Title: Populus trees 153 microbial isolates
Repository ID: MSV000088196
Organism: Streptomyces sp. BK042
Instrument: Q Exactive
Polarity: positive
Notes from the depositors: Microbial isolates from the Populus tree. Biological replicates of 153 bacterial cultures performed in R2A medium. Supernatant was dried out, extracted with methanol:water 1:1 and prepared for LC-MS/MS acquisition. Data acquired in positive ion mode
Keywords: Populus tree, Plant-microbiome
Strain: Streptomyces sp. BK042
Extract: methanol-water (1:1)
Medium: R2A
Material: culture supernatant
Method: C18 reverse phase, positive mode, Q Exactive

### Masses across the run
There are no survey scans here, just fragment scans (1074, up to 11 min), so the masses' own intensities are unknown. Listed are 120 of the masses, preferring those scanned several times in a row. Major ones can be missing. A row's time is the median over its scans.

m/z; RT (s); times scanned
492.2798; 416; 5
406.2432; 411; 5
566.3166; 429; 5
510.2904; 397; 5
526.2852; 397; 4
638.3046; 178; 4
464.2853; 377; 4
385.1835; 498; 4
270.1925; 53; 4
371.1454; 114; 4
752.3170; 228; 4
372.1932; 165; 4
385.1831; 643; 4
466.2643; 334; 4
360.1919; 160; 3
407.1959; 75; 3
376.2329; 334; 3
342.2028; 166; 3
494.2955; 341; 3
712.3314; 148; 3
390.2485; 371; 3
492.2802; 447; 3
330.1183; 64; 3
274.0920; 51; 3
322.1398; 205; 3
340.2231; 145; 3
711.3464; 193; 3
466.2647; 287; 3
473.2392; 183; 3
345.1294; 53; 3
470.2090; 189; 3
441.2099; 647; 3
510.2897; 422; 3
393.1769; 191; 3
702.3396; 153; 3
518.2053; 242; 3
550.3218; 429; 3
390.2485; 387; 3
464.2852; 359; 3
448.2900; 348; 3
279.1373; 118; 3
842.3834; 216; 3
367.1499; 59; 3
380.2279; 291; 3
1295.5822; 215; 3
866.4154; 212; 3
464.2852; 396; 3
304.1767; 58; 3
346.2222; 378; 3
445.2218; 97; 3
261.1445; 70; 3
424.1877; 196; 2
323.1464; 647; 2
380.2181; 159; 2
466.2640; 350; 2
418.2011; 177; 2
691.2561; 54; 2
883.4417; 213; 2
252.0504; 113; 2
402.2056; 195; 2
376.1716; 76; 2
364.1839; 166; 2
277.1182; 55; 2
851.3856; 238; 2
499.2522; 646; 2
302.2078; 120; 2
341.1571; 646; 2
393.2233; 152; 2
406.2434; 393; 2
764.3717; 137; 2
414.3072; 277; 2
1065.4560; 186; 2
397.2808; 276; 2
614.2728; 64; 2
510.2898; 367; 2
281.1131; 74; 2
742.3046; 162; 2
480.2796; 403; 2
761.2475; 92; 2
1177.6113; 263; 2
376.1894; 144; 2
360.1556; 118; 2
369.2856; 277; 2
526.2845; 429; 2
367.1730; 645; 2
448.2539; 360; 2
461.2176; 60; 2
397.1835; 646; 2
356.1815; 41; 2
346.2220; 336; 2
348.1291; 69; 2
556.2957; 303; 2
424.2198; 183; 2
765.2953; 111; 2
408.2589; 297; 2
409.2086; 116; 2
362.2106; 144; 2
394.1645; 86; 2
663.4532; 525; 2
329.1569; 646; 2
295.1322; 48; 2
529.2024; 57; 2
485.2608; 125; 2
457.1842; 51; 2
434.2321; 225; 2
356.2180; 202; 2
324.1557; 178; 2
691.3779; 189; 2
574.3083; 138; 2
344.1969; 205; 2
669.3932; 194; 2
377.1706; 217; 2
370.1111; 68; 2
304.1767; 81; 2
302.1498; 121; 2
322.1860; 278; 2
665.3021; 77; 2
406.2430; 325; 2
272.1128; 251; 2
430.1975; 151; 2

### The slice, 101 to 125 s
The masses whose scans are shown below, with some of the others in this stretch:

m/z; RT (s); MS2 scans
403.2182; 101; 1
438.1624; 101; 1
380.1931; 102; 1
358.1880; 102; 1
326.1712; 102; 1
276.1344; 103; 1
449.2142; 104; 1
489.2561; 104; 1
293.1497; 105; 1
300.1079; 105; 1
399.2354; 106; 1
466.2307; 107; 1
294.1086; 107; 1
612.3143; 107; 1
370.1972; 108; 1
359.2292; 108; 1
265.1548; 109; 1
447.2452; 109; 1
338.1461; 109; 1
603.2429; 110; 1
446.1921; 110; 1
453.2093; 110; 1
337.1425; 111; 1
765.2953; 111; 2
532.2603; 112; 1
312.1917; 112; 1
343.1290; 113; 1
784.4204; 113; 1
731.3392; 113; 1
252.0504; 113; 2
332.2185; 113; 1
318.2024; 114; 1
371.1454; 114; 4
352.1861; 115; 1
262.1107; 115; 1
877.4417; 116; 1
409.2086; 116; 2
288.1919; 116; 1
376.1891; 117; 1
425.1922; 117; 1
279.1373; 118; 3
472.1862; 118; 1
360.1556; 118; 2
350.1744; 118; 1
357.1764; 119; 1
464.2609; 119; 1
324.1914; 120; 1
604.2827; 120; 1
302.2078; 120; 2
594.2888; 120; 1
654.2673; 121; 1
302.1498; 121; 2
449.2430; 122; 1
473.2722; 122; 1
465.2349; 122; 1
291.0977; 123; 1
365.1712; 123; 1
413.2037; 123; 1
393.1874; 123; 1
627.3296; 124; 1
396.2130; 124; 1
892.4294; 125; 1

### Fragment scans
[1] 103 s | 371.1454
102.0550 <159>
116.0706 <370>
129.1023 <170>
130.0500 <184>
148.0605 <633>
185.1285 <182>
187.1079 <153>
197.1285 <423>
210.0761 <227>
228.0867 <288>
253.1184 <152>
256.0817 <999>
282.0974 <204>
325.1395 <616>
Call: C16H23N2O8+; most likely C16H22N2O8 as [M+H]+. No structure assigned. Likely class: Carboxylic acids and derivatives.
Annotated peaks: 325.1395 C15H21N2O6+ loss of CH2O2; 282.0974 C13H16NO6+ loss of C3H7NO2; 256.0817 C11H14NO6+; 253.1184 C12H17N2O4+; 228.0867 C10H14NO5+; 210.0761 C10H12NO4+; 197.1285 C10H17N2O2+; 187.1079 C8H15N2O3+; 185.1285 C9H17N2O2+; 148.0605 C5H10NO4+; 130.0500 C5H8NO3+; 129.1023 C6H13N2O+; 116.0706 C5H10NO2+; 102.0550 C4H8NO2+

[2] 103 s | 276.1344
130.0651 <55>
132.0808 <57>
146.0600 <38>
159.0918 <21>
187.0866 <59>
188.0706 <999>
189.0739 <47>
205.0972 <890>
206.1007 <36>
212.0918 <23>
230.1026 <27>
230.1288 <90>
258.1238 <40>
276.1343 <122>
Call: Likely Alanyl-tryptophan, CC(N)C(=O)NC(Cc1c[nH]c2ccccc12)C(=O)O or a close isomer (C14H17N3O3, [M+H]+). Likely class: Carboxylic acids and derivatives.
Annotated peaks: 276.1343 precursor; 258.1238 C14H16N3O2+ loss of H2O; 230.1288 C13H16N3O+ loss of CH2O2; 205.0972 C11H13N2O2+ loss of C3H5NO; 188.0706 C11H10NO2+ loss of C3H8N2O; 187.0866 C11H11N2O+ loss of C3H7NO2; 132.0808 C9H10N+; 130.0651 C9H8N+

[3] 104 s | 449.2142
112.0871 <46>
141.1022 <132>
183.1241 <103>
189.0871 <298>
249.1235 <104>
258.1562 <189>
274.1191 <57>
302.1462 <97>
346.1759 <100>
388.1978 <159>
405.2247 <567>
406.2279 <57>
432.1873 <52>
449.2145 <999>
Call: C20H29N6O6+; most likely C20H28N6O6 as [M+H]+. No structure assigned.
Annotated peaks: 449.2145 precursor; 432.1873 C20H26N5O6+ loss of NH3; 405.2247 C19H29N6O4+ loss of CO2; 388.1978 C19H26N5O4+ loss of CH3NO2; 346.1759 C18H24N3O4+; 302.1462 C11H20N5O5+; 274.1191 C14H16N3O3+; 258.1562 C10H20N5O3+; 249.1235 C13H17N2O3+; 189.0871 C7H13N2O4+; 183.1241 C8H15N4O+; 141.1022 C7H13N2O+; 112.0871 C5H10N3+

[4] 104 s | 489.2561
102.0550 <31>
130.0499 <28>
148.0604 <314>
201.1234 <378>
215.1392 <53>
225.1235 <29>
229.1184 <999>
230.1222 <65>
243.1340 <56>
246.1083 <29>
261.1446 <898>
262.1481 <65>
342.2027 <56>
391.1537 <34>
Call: C21H37N4O9+; most likely C21H36N4O9 as [M+H]+. No structure assigned.
Annotated peaks: 342.2027 C16H28N3O5+; 261.1446 C11H21N2O5+; 243.1340 C11H19N2O4+; 229.1184 C10H17N2O4+; 215.1392 C10H19N2O3+; 201.1234 C9H17N2O3+; 148.0604 C5H10NO4+

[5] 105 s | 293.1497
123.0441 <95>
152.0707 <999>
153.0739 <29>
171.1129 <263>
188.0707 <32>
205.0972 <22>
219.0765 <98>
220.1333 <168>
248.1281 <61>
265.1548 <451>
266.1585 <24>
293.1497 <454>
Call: C15H21N2O4+; most likely C15H20N2O4 as [M+H]+. No structure assigned.
Annotated peaks: 293.1497 precursor; 265.1548 C14H21N2O3+ loss of CO; 248.1281 C14H18NO3+ loss of CH3NO; 220.1333 C13H18NO2+ loss of C2H3NO2; 219.0765 C11H11N2O3+ loss of C4H10O; 171.1129 C8H15N2O2+; 152.0707 C8H10NO2+; 123.0441 C7H7O2+
Possible structures for C15H20N2O4 [M+H]+ (probability): CC(C)CC1NC(=O)C(Cc2ccc(O)c(O)c2)NC1=O (in silico): 0.21; not listed: 0.79

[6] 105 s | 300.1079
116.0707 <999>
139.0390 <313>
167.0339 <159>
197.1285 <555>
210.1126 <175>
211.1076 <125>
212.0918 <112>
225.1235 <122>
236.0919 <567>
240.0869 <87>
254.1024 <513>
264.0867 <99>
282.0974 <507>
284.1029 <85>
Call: C13H18NO7+; most likely C13H17NO7 as [M+H]+. No structure assigned.
Annotated peaks: 282.0974 C13H16NO6+ loss of H2O; 264.0867 C13H14NO5+ loss of 2 H2O; 254.1024 C12H16NO5+ loss of CH2O2; 240.0869 C11H14NO5+ loss of C2H4O2; 236.0919 C12H14NO4+ loss of CH2O2 + H2O; 212.0918 C10H14NO4+ loss of C3H4O3; 210.1126 C11H16NO3+ loss of C2H2O4; 167.0339 C8H7O4+; 139.0390 C7H7O3+; 116.0707 C5H10NO2+

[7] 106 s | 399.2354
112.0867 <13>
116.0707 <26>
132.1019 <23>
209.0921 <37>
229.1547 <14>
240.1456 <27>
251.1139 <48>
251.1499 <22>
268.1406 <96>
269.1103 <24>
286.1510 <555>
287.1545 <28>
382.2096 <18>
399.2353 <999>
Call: C17H31N6O5+; most likely C17H30N6O5 as [M+H]+. No structure assigned.
Annotated peaks: 399.2353 precursor; 286.1510 C11H20N5O4+; 268.1406 C11H18N5O3+; 251.1139 C11H15N4O3+; 240.1456 C10H18N5O2+; 209.0921 C10H13N2O3+; 132.1019 C6H14NO2+; 116.0707 C5H10NO2+

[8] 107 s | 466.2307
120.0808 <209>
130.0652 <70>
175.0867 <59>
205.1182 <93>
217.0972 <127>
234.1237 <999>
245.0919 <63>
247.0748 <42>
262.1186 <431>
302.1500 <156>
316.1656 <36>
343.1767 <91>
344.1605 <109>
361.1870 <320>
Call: C21H32N5O7+; most likely C21H31N5O7 as [M+H]+. No structure assigned. Likely class: Polypeptides.
Annotated peaks: 361.1870 C18H25N4O4+; 344.1605 C18H22N3O4+; 302.1500 C16H20N3O3+; 262.1186 C13H16N3O3+; 247.0748 C17H11O2+; 245.0919 C13H13N2O3+; 234.1237 C12H16N3O2+; 217.0972 C12H13N2O2+; 205.1182 C8H17N2O4+; 175.0867 C10H11N2O+; 130.0652 C9H8N+; 120.0808 C8H10N+

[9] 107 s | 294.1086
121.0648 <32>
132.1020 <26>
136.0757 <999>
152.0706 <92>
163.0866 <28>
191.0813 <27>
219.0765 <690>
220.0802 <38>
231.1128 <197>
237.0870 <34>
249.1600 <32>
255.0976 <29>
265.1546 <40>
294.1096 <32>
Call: Best ion formula, uncertain: C13H16N3O5+.
Annotated peaks: 294.1096 precursor; 219.0765 C11H11N2O3+ loss of C2H5NO2; 152.0706 C8H10NO2+; 136.0757 C8H10NO+

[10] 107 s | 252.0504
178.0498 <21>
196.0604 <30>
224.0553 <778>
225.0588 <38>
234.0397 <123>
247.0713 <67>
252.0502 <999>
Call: Best ion formula, uncertain: C11H10NO6+.
Annotated peaks: 252.0502 precursor; 234.0397 C11H8NO5+ loss of H2O; 224.0553 C10H10NO5+ loss of CO

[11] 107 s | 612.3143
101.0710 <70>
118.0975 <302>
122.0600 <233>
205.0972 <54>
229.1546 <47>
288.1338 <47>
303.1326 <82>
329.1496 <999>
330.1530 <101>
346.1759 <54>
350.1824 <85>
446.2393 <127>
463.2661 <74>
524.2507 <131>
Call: C30H42N7O7+; most likely C30H41N7O7 as [M+H]+. No structure assigned.
Annotated peaks: 524.2507 C27H34N5O6+ loss of C3H8N2O; 463.2661 C22H35N6O5+; 446.2393 C22H32N5O5+; 350.1824 C16H24N5O4+; 346.1759 C18H24N3O4+; 329.1496 C18H21N2O4+; 288.1338 C15H18N3O3+; 229.1546 C11H21N2O3+; 205.0972 C11H13N2O2+; 122.0600 C7H8NO+; 118.0975 C4H12N3O+; 101.0710 C4H9N2O+

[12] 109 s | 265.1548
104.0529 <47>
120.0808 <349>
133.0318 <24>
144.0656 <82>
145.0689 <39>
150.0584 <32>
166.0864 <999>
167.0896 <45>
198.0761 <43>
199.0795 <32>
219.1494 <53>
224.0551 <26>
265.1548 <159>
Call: [M+H]+ of C14H20N2O3; a weak lead is 2-(5-aminopentanoylamino)-3-phenylpropanoic acid, NCCCCC(=O)NC(Cc1ccccc1)C(=O)O or something close to it. Likely class: Carboxylic acids and derivatives.
Annotated peaks: 265.1548 precursor; 219.1494 C13H19N2O+ loss of CH2O2; 166.0864 C9H12NO2+ loss of C5H9NO; 144.0656 C6H10NO3+; 120.0808 C8H10N+
Possible structures for C14H20N2O3 [M+H]+ (probability): 2-(5-aminopentanoylamino)-3-phenylpropanoic acid, NCCCCC(=O)NC(Cc1ccccc1)C(=O)O: 0.12; 2-(4-aminopentanoylamino)-3-phenylpropanoic acid, CC(N)CCC(=O)NC(Cc1ccccc1)C(=O)O: 0.11; 2-[(4-amino-2-methylbutanoyl)amino]-3-phenylpropanoic acid, CC(CCN)C(=O)NC(Cc1ccccc1)C(=O)O: 0.04; not listed: 0.73

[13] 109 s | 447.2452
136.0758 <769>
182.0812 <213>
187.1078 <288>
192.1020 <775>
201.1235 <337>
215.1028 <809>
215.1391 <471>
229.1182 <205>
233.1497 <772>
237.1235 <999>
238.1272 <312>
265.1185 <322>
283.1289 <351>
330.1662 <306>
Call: Best ion formula, uncertain: C19H35N4O8+.
Annotated peaks: 330.1662 C14H24N3O6+; 283.1289 C13H19N2O5+; 237.1235 C12H17N2O3+; 233.1497 C10H21N2O4+; 229.1182 C10H17N2O4+; 215.1391 C10H19N2O3+; 215.1028 C9H15N2O4+; 201.1235 C9H17N2O3+; 192.1020 C11H14NO2+; 187.1078 C8H15N2O3+; 182.0812 C9H12NO3+; 136.0758 C8H10NO+

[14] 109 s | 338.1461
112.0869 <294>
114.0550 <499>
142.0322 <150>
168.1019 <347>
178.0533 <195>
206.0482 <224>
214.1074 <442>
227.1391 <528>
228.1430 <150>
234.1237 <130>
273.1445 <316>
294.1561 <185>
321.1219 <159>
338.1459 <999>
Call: Best ion formula, uncertain: C14H20N5O5+.
Annotated peaks: 338.1459 precursor; 294.1561 C13H20N5O3+ loss of CO2; 234.1237 C12H16N3O2+; 227.1391 C11H19N2O3+; 214.1074 C10H16NO4+; 168.1019 C9H14NO2+; 114.0550 C5H8NO2+; 112.0869 C5H10N3+

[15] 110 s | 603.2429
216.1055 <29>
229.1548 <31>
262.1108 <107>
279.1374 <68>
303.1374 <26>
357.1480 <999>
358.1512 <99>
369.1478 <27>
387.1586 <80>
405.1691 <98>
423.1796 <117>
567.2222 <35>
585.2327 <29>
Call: Losses from the precursor: C6H12O6 to 423.1796. No formula scored well. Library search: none.

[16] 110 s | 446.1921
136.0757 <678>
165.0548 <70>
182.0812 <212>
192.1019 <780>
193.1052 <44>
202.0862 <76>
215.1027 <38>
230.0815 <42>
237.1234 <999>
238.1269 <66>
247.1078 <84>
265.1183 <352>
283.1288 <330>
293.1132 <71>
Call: [M+H]+ of C22H27N3O7; a weak lead is Tyr-Thr-Tyr, CC(O)C(NC(=O)C(N)Cc1ccc(O)cc1)C(=O)NC(Cc1ccc(O)cc1)C(=O)O or something close to it. Likely class: Polypeptides.
Annotated peaks: 293.1132 C14H17N2O5+; 283.1288 C13H19N2O5+; 265.1183 C13H17N2O4+; 247.1078 C13H15N2O3+; 237.1234 C12H17N2O3+; 230.0815 C13H12NO3+; 202.0862 C12H12NO2+; 192.1019 C11H14NO2+; 182.0812 C9H12NO3+; 165.0548 C9H9O3+; 136.0757 C8H10NO+

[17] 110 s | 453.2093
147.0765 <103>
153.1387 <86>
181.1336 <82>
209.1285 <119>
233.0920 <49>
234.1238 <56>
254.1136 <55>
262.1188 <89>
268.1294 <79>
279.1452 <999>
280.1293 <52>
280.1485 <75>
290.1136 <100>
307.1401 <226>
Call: Fragments with one fitting formula: 153.1387 C9H17N2+, 147.0765 C5H11N2O3+. Formula candidates: C19H29N6O7+ 0.32. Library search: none.

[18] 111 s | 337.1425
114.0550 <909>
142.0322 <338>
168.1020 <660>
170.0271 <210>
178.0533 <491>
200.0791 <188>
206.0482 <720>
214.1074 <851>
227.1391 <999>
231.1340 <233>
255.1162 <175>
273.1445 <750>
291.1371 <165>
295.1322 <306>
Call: Best ion formula, uncertain: C13H25N2O6S+.
Annotated peaks: 295.1322 C11H23N2O5S+ loss of C2H2O; 291.1371 C12H23N2O4S+ loss of CH2O2; 273.1445 C12H21N2O5+ loss of CH4OS; 255.1162 C12H19N2O2S+; 231.1340 C10H19N2O4+; 227.1391 C11H19N2O3+; 214.1074 C10H16NO4+; 206.0482 C7H12NO4S+; 200.0791 C8H12N2O4+•; 178.0533 C6H12NO3S+; 170.0271 C7H8NO2S+; 168.1020 C9H14NO2+; 142.0322 C6H8NOS+; 114.0550 C5H8NO2+

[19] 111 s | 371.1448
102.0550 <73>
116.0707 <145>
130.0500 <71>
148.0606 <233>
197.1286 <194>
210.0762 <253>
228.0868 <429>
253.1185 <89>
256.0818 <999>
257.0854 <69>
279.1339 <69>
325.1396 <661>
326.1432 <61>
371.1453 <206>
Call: C16H23N2O8+; most likely C16H22N2O8 as [M+H]+. No structure assigned. Likely class: Carboxylic acids and derivatives.
Annotated peaks: 371.1453 precursor; 325.1396 C15H21N2O6+ loss of CH2O2; 279.1339 C14H19N2O4+ loss of C2H4O4; 256.0818 C11H14NO6+; 253.1185 C12H17N2O4+; 228.0868 C10H14NO5+; 210.0762 C10H12NO4+; 197.1286 C10H17N2O2+; 148.0606 C5H10NO4+; 130.0500 C5H8NO3+; 116.0707 C5H10NO2+; 102.0550 C4H8NO2+

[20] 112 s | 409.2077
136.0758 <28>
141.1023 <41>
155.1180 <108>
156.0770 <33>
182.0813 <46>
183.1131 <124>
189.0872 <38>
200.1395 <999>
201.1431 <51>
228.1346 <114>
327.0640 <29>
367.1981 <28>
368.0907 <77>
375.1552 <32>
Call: [M+H]+ of C19H28N4O6; a weak lead is Asn-Leu-Tyr, CC(C)CC(NC(=O)C(N)CC(N)=O)C(=O)NC(Cc1ccc(O)cc1)C(=O)O or something close to it. Likely class: Polypeptides.
Annotated peaks: 228.1346 C10H18N3O3+; 200.1395 C9H18N3O2+; 183.1131 C9H15N2O2+; 182.0813 C9H12NO3+; 155.1180 C8H15N2O+; 141.1023 C7H13N2O+
Possible structures for C19H28N4O6 [M+H]+ (probability): Asn-Leu-Tyr, CC(C)CC(NC(=O)C(N)CC(N)=O)C(=O)NC(Cc1ccc(O)cc1)C(=O)O: 0.42; Asn-Ile-Tyr, CCC(C)C(NC(=O)C(N)CC(N)=O)C(=O)NC(Cc1ccc(O)cc1)C(=O)O: 0.10; not listed: 0.48

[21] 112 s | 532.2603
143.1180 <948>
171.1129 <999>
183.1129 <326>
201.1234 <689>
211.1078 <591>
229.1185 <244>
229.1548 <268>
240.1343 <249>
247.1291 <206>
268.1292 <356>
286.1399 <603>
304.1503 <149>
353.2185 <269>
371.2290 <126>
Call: Best ion formula, uncertain: C22H38N5O10+.
Annotated peaks: 304.1503 C12H22N3O6+; 286.1399 C12H20N3O5+; 268.1292 C12H18N3O4+; 247.1291 C10H19N2O5+; 240.1343 C11H18N3O3+; 229.1548 C11H21N2O3+; 229.1185 C10H17N2O4+; 211.1078 C10H15N2O3+; 201.1234 C9H17N2O3+; 183.1129 C9H15N2O2+; 171.1129 C8H15N2O2+; 143.1180 C7H15N2O+

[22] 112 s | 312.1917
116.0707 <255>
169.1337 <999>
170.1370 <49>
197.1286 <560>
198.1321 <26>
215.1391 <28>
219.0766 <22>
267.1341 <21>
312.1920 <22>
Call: [M+H]+ of C15H25N3O4; a weak lead is Pro-Val-Pro, CC(C)C(NC(=O)C1CCCN1)C(=O)N1CCCC1C(=O)O or something close to it. Likely class: Carboxylic acids and derivatives.
Annotated peaks: 312.1920 precursor; 197.1286 C10H17N2O2+; 169.1337 C9H17N2O+; 116.0707 C5H10NO2+
Possible structures for C15H25N3O4 [M+H]+ (probability): Pro-Val-Pro, CC(C)C(NC(=O)C1CCCN1)C(=O)N1CCCC1C(=O)O: 0.30; Val-pro-pro, CC(C)C(N)C(=O)N1CCCC1C(=O)N1CCCC1C(=O)O: 0.11; not listed: 0.59

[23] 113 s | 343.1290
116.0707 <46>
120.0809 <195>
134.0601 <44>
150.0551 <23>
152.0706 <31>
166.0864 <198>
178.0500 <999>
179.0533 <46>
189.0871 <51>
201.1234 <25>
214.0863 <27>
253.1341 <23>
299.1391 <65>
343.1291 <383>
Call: C18H19N2O5+; most likely C18H18N2O5 as [M+H]+. No structure assigned. Likely class: Carboxylic acids and derivatives.
Annotated peaks: 343.1291 precursor; 299.1391 C17H19N2O3+ loss of CO2; 189.0871 C7H13N2O4+; 178.0500 C9H8NO3+; 166.0864 C9H12NO2+; 134.0601 C8H8NO+; 120.0809 C8H10N+; 116.0707 C5H10NO2+

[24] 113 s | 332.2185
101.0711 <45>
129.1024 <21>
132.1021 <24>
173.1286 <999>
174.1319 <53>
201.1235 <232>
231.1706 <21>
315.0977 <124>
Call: C15H30N3O5+; most likely C15H29N3O5 as [M+H]+. No structure assigned.
Annotated peaks: 201.1235 C9H17N2O3+; 173.1286 C8H17N2O2+; 101.0711 C4H9N2O+
Possible structures for C15H29N3O5 [M+H]+ (probability): Thr-Val-Leu, CC(C)CC(NC(=O)C(NC(=O)C(N)C(C)O)C(C)C)C(=O)O: 0.21; Thr-Val-Ile, CCC(C)C(NC(=O)C(NC(=O)C(N)C(C)O)C(C)C)C(=O)O: 0.09; not listed: 0.70

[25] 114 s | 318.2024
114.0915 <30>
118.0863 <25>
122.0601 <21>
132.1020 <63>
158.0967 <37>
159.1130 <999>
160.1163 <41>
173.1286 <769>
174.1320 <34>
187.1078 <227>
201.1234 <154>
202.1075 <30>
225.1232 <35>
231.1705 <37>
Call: C14H28N3O5+; most likely C14H27N3O5 as [M+H]+. No structure assigned.
Annotated peaks: 201.1234 C9H17N2O3+; 187.1078 C8H15N2O3+; 173.1286 C8H17N2O2+; 159.1130 C7H15N2O2+; 132.1020 C6H14NO2+
Possible structures for C14H27N3O5 [M+H]+ (probability): Ser-Val-Leu, CC(C)CC(NC(=O)C(NC(=O)C(N)CO)C(C)C)C(=O)O: 0.25; Ser-Val-Ile, CCC(C)C(NC(=O)C(NC(=O)C(N)CO)C(C)C)C(=O)O: 0.12; not listed: 0.63

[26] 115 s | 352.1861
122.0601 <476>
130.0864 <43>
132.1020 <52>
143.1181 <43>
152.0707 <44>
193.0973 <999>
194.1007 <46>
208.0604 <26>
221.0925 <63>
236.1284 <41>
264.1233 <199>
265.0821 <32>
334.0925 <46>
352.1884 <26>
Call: C17H26N3O5+; most likely C17H25N3O5 as [M+H]+. No structure assigned. Likely class: Carboxylic acids and derivatives.
Annotated peaks: 352.1884 precursor; 264.1233 C14H18NO4+ loss of C3H8N2O; 236.1284 C13H18NO3+; 221.0925 C11H13N2O3+; 193.0973 C10H13N2O2+; 152.0707 C8H10NO2+; 143.1181 C7H15N2O+; 132.1020 C6H14NO2+; 130.0864 C6H12NO2+; 122.0601 C7H8NO+

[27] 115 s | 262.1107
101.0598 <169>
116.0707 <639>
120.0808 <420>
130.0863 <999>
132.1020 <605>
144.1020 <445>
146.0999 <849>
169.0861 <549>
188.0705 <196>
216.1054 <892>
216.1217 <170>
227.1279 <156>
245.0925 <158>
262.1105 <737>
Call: Best ion formula, uncertain: C11H20NO4S+. Likely class: Carboxylic acids and derivatives.
Annotated peaks: 262.1105 precursor; 216.1054 C10H18NO2S+ loss of CH2O2; 169.0861 C9H13O3+ loss of C2H7NOS; 146.0999 C7H16NS+; 144.1020 C7H14NO2+; 132.1020 C6H14NO2+; 130.0863 C6H12NO2+; 120.0808 C8H10N+; 116.0707 C5H10NO2+; 101.0598 C5H9O2+

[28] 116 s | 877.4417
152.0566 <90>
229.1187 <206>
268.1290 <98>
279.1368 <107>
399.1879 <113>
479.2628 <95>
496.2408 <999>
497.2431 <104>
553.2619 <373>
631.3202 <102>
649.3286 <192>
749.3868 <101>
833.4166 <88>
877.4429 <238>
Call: No formula scored well. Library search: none.

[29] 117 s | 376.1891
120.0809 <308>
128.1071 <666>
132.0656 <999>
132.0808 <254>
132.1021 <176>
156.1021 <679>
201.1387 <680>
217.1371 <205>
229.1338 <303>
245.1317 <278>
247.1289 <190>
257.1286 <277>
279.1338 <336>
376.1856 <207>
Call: Fragments with one fitting formula: 156.1021 C8H14NO2+, 132.1021 C6H14NO2+, 132.0808 C9H10N+, 132.0656 C5H10NO3+, 128.1071 C7H14NO+, 120.0809 C8H10N+. Formula candidates: C16H30N3O5S+ 0.48. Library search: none.

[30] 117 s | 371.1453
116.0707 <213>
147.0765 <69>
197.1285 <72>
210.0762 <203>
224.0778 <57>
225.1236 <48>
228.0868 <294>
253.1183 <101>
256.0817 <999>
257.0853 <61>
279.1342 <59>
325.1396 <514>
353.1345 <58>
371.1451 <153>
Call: C16H23N2O8+; most likely C16H22N2O8 as [M+H]+. No structure assigned. Likely class: Carboxylic acids and derivatives.
Annotated peaks: 371.1451 precursor; 353.1345 C16H21N2O7+ loss of H2O; 325.1396 C15H21N2O6+ loss of CH2O2; 279.1342 C14H19N2O4+ loss of C2H4O4; 256.0817 C11H14NO6+; 253.1183 C12H17N2O4+; 228.0868 C10H14NO5+; 225.1236 C11H17N2O3+; 210.0762 C10H12NO4+; 197.1285 C10H17N2O2+; 147.0765 C5H11N2O3+; 116.0707 C5H10NO2+

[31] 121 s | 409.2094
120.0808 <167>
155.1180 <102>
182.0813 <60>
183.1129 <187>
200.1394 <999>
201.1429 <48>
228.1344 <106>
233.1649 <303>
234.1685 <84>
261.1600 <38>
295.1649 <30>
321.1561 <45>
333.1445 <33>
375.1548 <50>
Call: Fragments with one fitting formula: 155.1180 C8H15N2O+, 120.0808 C8H10N+. No formula scored well. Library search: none.

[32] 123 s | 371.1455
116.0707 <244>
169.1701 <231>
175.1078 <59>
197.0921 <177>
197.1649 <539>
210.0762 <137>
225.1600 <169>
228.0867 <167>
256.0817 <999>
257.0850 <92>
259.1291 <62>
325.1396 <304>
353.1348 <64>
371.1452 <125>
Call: Best ion formula, uncertain: C16H23N2O8+.
Annotated peaks: 371.1452 precursor; 353.1348 C16H21N2O7+ loss of H2O; 325.1396 C15H21N2O6+ loss of CH2O2; 259.1291 C11H19N2O5+; 256.0817 C11H14NO6+; 228.0867 C10H14NO5+; 225.1600 C12H21N2O2+; 210.0762 C10H12NO4+; 197.0921 C9H13N2O3+; 175.1078 C7H15N2O3+; 116.0707 C5H10NO2+

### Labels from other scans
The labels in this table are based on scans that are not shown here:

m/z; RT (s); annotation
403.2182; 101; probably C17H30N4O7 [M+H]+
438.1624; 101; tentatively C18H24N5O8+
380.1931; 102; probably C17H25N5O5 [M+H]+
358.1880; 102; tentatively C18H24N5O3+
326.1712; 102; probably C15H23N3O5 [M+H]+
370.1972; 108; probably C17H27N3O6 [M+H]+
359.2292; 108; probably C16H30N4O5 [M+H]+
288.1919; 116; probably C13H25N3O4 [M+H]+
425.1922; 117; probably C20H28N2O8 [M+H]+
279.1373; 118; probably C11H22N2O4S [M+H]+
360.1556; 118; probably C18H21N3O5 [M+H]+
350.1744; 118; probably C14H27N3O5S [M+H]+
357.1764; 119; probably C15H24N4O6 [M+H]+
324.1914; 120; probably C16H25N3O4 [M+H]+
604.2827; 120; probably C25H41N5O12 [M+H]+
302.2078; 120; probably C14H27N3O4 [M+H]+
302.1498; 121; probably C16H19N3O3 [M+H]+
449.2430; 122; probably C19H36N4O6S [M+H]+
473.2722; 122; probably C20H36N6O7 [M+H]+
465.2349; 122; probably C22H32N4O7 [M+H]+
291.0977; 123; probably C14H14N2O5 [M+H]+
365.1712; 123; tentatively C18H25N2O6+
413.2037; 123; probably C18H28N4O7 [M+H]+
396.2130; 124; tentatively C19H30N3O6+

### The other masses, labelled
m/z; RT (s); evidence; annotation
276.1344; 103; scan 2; likely Alanyl-tryptophan or an isomer, C14H17N3O3 [M+H]+
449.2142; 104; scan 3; probably C20H28N6O6 [M+H]+
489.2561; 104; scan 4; probably C21H36N4O9 [M+H]+
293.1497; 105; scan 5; probably C15H20N2O4 [M+H]+
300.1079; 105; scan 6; probably C13H17NO7 [M+H]+
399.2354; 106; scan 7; probably C17H30N6O5 [M+H]+
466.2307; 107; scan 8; probably C21H31N5O7 [M+H]+
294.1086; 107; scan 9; tentatively C13H16N3O5+
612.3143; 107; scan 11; probably C30H41N7O7 [M+H]+
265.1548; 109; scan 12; tentatively 2-(5-aminopentanoylamino)-3-phenylpropanoic acid or an isomer, C14H20N2O3 [M+H]+
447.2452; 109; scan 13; tentatively C19H35N4O8+
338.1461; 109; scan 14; tentatively C14H20N5O5+
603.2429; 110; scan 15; unknown
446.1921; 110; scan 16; tentatively Tyr-Thr-Tyr or an isomer, C22H27N3O7 [M+H]+
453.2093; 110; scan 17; unknown
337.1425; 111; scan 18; tentatively C13H25N2O6S+
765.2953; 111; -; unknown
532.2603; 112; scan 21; tentatively C22H38N5O10+
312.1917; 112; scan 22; tentatively Pro-Val-Pro or an isomer, C15H25N3O4 [M+H]+
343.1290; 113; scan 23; probably C18H18N2O5 [M+H]+
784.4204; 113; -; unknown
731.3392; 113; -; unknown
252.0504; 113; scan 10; tentatively C11H10NO6+
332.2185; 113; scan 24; probably C15H29N3O5 [M+H]+
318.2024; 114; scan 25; probably C14H27N3O5 [M+H]+
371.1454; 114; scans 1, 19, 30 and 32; probably C16H22N2O8 [M+H]+
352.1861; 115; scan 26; probably C17H25N3O5 [M+H]+
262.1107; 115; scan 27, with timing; probably [M+H-NH3]+ of the molecule that gives 279.1373 (C11H22N2O4S)
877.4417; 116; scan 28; unknown
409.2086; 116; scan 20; tentatively Asn-Leu-Tyr or an isomer, C19H28N4O6 [M+H]+
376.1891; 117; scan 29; unknown
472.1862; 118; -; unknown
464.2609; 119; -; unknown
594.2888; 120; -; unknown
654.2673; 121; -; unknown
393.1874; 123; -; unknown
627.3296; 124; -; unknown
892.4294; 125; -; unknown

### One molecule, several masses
- At 118 s, 2 masses probably come from one molecule, C11H22N2O4S: 279.1373 [M+H]+ and 262.1107 [M+H-NH3]+.